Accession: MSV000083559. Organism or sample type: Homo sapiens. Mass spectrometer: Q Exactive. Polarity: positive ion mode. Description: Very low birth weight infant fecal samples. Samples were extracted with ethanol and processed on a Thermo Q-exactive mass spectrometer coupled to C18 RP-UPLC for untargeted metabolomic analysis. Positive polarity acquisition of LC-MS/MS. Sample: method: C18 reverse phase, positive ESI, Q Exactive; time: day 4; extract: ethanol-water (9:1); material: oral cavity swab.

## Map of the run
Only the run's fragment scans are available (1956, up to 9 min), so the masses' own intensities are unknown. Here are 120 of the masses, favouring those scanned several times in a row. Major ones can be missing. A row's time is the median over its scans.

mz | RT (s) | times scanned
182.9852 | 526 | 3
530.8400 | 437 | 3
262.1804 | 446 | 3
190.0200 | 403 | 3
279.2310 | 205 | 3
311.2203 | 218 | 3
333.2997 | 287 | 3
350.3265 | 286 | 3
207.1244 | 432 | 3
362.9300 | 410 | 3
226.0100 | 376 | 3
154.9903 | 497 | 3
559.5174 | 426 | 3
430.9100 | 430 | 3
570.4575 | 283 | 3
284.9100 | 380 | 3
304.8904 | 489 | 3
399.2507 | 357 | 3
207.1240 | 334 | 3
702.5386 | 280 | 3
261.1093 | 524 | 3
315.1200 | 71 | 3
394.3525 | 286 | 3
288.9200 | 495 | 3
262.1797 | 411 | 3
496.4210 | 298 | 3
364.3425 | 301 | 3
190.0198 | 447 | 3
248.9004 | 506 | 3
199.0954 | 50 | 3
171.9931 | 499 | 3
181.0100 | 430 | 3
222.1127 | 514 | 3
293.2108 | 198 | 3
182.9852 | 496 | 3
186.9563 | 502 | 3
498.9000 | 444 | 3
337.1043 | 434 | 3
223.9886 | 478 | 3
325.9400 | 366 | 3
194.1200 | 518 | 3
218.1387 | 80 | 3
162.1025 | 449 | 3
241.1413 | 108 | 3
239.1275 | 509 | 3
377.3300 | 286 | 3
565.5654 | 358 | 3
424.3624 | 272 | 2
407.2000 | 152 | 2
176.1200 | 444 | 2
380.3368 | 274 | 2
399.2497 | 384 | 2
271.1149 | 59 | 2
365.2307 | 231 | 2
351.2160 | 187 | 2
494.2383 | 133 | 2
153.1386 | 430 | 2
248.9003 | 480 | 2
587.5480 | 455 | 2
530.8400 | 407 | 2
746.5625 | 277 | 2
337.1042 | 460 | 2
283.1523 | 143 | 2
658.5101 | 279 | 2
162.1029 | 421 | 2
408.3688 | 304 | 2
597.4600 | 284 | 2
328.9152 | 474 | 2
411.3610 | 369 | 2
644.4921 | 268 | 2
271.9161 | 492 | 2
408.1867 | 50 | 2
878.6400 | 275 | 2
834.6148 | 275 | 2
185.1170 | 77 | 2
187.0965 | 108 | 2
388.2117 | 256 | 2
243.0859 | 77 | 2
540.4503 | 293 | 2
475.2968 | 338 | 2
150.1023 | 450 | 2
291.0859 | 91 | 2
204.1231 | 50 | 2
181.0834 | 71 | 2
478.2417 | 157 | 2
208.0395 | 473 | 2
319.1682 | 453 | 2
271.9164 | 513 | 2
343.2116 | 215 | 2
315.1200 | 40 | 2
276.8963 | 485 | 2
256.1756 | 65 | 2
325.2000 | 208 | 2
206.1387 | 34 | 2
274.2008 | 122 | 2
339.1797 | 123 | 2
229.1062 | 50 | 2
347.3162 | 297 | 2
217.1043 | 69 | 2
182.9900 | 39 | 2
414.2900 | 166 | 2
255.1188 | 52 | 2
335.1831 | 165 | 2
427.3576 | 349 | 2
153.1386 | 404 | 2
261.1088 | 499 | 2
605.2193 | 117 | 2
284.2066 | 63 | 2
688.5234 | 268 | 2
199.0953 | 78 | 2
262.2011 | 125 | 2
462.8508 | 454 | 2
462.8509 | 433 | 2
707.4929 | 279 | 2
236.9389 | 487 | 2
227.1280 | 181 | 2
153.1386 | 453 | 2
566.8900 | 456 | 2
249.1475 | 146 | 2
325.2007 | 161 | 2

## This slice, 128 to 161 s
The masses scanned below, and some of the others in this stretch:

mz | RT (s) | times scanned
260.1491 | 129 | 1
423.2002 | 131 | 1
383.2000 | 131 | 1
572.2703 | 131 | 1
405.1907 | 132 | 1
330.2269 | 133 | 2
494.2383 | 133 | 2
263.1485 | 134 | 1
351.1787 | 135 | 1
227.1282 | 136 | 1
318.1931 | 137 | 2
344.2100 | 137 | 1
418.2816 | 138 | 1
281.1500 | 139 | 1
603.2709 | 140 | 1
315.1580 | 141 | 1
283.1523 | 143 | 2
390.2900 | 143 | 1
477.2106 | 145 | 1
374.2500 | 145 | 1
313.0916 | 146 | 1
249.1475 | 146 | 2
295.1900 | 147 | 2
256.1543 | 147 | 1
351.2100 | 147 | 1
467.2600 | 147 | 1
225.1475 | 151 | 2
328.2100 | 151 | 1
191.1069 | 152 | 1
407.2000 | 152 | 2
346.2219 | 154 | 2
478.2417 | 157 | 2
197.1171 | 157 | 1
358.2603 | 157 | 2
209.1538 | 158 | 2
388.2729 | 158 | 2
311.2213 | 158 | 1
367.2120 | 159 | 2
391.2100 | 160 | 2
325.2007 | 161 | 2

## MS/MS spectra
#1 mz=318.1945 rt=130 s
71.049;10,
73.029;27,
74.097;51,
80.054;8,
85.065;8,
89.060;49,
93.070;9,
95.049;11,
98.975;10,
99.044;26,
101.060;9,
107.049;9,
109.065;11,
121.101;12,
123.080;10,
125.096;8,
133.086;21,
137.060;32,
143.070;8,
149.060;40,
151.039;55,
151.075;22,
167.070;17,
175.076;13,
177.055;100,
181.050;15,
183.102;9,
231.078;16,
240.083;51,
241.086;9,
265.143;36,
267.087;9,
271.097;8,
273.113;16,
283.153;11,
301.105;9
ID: Likely calcium adduct ion: CaC12H30N4O3+. Estimated probability 0.51.

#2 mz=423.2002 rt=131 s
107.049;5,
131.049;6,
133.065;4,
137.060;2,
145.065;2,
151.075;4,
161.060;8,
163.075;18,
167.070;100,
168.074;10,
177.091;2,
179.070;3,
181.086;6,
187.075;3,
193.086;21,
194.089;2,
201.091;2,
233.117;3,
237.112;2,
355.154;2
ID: [M+H]+ of C22H30O8; best candidate, uncertain: 5,5'-Dimethoxysecoisolariciresinol, COc1cc(CC(CO)C(CO)Cc2cc(OC)c(O)c(OC)c2)cc(OC)c1O. Estimated probability 0.56. Class: Dibenzylbutane lignans.
Possible structures for C22H30O8 [M+H]+ (probability):
  5,5'-Dimethoxysecoisolariciresinol, COc1cc(CC(CO)C(CO)Cc2cc(OC)c(O)c(OC)c2)cc(OC)c1O 0.56
  COc1cc(CC(O)C(O)CC(O)CCc2cc(OC)c(O)c(OC)c2)ccc1O 0.04
  none of these 0.40

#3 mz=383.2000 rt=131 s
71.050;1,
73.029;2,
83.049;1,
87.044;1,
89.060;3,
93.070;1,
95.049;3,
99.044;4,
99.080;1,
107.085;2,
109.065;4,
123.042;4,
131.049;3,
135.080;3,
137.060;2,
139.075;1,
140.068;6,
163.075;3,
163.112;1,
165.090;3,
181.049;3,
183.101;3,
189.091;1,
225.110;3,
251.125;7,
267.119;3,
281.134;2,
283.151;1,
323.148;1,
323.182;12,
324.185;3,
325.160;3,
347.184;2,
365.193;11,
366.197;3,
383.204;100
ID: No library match. No confident formula. Fragments with one fitting formula: 107.085 C8H11+, 93.070 C7H9+, 89.060 C4H9O2+, 87.044 C4H7O2+, 73.029 C3H5O2+. Commonly read as 89.060 (polyethylene glycol unit), though other structures fit.

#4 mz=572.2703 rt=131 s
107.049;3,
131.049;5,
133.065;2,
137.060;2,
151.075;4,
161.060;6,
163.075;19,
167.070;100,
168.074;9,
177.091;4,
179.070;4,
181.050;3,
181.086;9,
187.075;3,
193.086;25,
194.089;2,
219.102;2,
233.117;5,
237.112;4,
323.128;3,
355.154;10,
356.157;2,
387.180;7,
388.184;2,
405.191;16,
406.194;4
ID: Assigned product ions: 193.086 C11H13O3+, 167.070 C9H11O3+, 163.075 C10H11O2+. Tentatively Ssioriside, COc1cc(CC(CO)C(COC2OCC(O)C(O)C2O)Cc2cc(OC)c(O)c(OC)c2)cc(OC)c1O or a related isomer (C27H38O12, [M+NH4]+). Estimated probability 0.69. Class: Lignan glycosides.

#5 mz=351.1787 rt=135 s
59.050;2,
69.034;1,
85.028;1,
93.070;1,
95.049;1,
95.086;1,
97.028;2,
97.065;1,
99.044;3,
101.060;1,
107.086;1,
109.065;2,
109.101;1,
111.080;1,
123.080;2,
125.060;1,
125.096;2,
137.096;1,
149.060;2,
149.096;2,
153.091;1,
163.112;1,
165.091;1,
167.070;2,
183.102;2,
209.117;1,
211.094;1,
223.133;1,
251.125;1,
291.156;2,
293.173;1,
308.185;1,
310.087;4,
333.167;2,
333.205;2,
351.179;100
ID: Peaks explained: 333.167 C17H26NaO5+, 291.156 C15H24NaO4+, 167.070 C9H11O3+, 99.044 C5H7O2+. Tentative composition C17H28NaO6+. Estimated probability 0.63.

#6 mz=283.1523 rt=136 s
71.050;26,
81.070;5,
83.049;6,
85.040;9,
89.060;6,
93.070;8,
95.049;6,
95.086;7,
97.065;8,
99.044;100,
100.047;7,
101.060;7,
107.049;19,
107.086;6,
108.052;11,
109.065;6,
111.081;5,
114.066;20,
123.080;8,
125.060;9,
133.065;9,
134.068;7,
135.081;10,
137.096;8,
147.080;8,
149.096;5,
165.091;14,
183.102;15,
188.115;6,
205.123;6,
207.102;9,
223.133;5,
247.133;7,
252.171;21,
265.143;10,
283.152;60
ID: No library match. Ranked ion formulas (unconfirmed): C15H23O5+, score 0.43. Losses from the precursor: H2O to 265.143. Fragments with one fitting formula: 107.086 C8H11+, 95.086 C7H11+, 93.070 C7H9+, 89.060 C4H9O2+, 85.040 C3H5N2O+.

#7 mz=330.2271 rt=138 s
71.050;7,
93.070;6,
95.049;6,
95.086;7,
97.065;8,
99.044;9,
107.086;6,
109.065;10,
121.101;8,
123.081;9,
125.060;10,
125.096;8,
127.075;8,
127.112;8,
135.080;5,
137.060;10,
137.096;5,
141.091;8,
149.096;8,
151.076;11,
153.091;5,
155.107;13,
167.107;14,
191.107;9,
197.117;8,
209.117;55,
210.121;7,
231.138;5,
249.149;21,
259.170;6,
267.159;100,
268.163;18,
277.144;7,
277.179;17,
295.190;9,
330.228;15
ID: Fragment formulas: 277.179 C17H25O3+, 267.159 C15H23O4+, 249.149 C15H21O3+. Ion C17H32NO5+, likely [M+NH4]+ of C17H28O5; structure open. Estimated probability 0.84.
Possible structures for C17H28O5 [M+NH4]+ (probability):
  Arteether, CCOC1OC2OC3(C)CCC4C(C)CCC(C1C)C24OO3 0.22
  none of these 0.78

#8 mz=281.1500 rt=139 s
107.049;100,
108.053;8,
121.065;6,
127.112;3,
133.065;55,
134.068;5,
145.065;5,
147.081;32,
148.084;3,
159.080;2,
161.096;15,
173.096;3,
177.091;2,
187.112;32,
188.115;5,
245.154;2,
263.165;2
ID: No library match. Ranked ion formulas (unconfirmed): C14H21N2O4+, score 0.53. If right, neutral C14H20N2O4, [M+H]+. If C14H21N2O4+: fragments: 187.112 C13H15O+, 147.081 C10H11O+, 133.065 C9H9O+, 107.049 C7H7O+.

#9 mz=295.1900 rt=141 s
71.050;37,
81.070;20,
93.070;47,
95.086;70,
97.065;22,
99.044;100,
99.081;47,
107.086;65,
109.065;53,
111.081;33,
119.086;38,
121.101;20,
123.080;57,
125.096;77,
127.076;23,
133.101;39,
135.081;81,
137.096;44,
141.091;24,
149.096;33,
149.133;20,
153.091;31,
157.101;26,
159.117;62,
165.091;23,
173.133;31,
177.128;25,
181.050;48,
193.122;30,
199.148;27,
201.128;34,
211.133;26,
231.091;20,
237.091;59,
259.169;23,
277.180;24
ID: Ion C17H27O4+, likely [M+H]+ of C17H26O4; structure open. Estimated probability 0.82.

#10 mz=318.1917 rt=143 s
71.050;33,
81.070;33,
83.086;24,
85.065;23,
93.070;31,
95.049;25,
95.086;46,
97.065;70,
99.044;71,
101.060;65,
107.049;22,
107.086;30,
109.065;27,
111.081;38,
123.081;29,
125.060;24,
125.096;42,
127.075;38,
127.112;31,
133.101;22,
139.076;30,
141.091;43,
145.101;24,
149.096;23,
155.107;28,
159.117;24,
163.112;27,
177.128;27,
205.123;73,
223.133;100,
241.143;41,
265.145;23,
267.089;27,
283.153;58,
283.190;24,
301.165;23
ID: Tentative composition C15H28NO6+. Estimated probability 0.59.

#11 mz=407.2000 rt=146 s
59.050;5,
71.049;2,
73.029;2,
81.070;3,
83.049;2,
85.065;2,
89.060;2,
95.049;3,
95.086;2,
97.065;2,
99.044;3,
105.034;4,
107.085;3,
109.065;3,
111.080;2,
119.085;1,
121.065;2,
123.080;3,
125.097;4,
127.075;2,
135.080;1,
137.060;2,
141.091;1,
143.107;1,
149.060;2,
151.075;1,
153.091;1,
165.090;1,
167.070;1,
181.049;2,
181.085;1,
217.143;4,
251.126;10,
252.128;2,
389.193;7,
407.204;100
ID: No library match. Ranked ion formulas (unconfirmed): C17H31N2O9+, score 0.30. Fragments with one fitting formula: 107.085 C8H11+, 95.086 C7H11+, 81.070 C6H9+, 73.029 C3H5O2+, 59.050 C3H7O+.

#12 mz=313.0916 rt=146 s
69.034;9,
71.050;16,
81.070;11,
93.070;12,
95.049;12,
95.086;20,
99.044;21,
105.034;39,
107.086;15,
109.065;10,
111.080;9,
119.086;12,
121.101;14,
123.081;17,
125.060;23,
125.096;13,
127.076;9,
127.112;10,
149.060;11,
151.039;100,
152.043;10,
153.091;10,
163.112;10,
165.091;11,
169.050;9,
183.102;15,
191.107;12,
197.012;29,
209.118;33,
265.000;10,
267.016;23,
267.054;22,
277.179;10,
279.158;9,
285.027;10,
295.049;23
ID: Tentative composition C14H17O8+. Estimated probability 0.59.

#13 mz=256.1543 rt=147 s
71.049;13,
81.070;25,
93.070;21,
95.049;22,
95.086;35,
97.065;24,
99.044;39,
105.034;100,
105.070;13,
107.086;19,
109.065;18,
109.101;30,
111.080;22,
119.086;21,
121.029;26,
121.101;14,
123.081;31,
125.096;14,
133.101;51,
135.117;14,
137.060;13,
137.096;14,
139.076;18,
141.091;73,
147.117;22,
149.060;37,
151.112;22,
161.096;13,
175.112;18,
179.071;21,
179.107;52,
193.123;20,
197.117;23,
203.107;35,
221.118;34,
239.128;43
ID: Ion C13H22NO4+, likely [M+NH4]+ of C13H18O4; structure open. Estimated probability 0.88.

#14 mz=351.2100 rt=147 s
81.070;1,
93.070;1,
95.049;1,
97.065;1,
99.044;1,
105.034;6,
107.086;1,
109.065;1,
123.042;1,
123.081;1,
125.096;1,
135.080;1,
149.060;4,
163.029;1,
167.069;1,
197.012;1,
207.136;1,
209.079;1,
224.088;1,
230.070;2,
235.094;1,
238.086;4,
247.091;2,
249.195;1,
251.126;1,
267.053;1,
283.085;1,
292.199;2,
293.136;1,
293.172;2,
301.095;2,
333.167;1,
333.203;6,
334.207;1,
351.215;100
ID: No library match. No confident formula. Fragments with one fitting formula: 107.086 C8H11+, 93.070 C7H9+, 81.070 C6H9+.

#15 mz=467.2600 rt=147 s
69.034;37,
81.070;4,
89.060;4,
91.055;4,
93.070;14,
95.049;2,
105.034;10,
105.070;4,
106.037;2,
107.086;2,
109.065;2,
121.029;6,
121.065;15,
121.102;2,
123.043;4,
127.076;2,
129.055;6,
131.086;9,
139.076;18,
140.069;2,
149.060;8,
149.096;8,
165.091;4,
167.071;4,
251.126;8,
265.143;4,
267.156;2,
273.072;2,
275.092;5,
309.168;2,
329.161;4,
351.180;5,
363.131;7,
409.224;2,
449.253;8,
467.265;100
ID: Ion C23H40NaO8+, likely [M+Na]+ of C23H40O8; structure open. A better scan would help confirm this. Estimated probability 0.85.

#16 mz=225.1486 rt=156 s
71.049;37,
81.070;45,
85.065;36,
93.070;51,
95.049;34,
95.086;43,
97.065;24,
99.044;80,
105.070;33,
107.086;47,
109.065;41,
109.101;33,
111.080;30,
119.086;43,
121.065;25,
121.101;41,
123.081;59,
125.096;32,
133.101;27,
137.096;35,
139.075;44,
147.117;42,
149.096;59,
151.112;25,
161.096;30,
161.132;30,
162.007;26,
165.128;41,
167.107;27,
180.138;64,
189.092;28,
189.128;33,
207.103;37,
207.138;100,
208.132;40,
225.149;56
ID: Assigned product ions: 207.138 C13H19O2+, 149.096 C10H13O+, 123.081 C8H11O+, 99.044 C5H7O2+. Ion C13H21O3+, likely [M+H]+ of C13H20O3; structure open. Estimated probability 0.88.

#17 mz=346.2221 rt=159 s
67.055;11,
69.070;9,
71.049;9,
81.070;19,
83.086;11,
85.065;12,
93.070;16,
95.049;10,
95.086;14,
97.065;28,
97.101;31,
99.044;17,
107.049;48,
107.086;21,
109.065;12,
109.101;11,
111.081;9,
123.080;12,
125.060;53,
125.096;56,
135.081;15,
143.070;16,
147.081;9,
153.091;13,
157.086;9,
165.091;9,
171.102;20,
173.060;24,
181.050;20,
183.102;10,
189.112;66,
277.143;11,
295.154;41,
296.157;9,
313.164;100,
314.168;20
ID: Tentative composition C17H32NO6+. A better scan would help confirm this. Estimated probability 0.75.

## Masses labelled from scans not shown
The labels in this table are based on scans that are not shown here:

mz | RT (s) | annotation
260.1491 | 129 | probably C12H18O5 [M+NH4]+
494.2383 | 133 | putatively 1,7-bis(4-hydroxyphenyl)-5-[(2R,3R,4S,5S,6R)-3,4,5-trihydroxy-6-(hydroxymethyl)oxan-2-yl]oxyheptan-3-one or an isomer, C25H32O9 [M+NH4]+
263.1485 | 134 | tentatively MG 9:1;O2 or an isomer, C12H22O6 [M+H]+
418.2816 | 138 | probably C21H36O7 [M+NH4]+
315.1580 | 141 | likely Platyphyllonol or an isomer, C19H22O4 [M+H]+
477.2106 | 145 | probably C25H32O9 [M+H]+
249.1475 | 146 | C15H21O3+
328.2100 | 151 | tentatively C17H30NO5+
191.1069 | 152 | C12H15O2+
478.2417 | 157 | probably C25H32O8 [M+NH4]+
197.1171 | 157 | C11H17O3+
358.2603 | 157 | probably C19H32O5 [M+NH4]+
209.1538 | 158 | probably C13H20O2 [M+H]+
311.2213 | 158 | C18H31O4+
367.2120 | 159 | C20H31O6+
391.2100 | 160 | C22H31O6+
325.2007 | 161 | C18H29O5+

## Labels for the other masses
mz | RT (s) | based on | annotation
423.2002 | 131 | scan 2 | tentatively 5,5'-Dimethoxysecoisolariciresinol, C22H30O8 [M+H]+
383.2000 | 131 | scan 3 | no label
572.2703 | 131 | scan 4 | tentatively Ssioriside or an isomer, C27H38O12 [M+NH4]+
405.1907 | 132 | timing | probably [M+H-H2O]+ of the molecule that gives 423.2002 (tentatively 5,5'-Dimethoxysecoisolariciresinol)
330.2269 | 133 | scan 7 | probably C17H28O5 [M+NH4]+
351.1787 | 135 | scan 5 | tentatively C17H28NaO6+
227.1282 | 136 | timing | probably [M+H-2H2O]+ of the molecule that gives 263.1485 (tentatively MG 9:1;O2 or an isomer)
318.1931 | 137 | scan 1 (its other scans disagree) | probably a calcium adduct ion
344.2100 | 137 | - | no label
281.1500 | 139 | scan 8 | no label
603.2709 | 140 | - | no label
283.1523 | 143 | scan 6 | no label
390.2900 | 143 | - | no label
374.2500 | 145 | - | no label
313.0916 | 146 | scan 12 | tentatively C14H17O8+
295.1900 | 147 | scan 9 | probably C17H26O4 [M+H]+
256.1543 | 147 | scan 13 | probably C13H18O4 [M+NH4]+
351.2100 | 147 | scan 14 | no label
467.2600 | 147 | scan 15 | probably C23H40O8 [M+Na]+
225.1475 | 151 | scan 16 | probably C13H20O3 [M+H]+
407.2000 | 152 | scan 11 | no label
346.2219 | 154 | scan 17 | tentatively C17H32NO6+
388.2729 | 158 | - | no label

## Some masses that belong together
- At 131 s, 2 masses probably come from one molecule, tentatively 5,5'-Dimethoxysecoisolariciresinol (C22H30O8): 423.2002 [M+H]+ and 405.1907 [M+H-H2O]+.
- At 134 s, 2 masses probably come from one molecule, tentatively MG 9:1;O2 or an isomer (C12H22O6): 263.1485 [M+H]+ and 227.1282 [M+H-2H2O]+.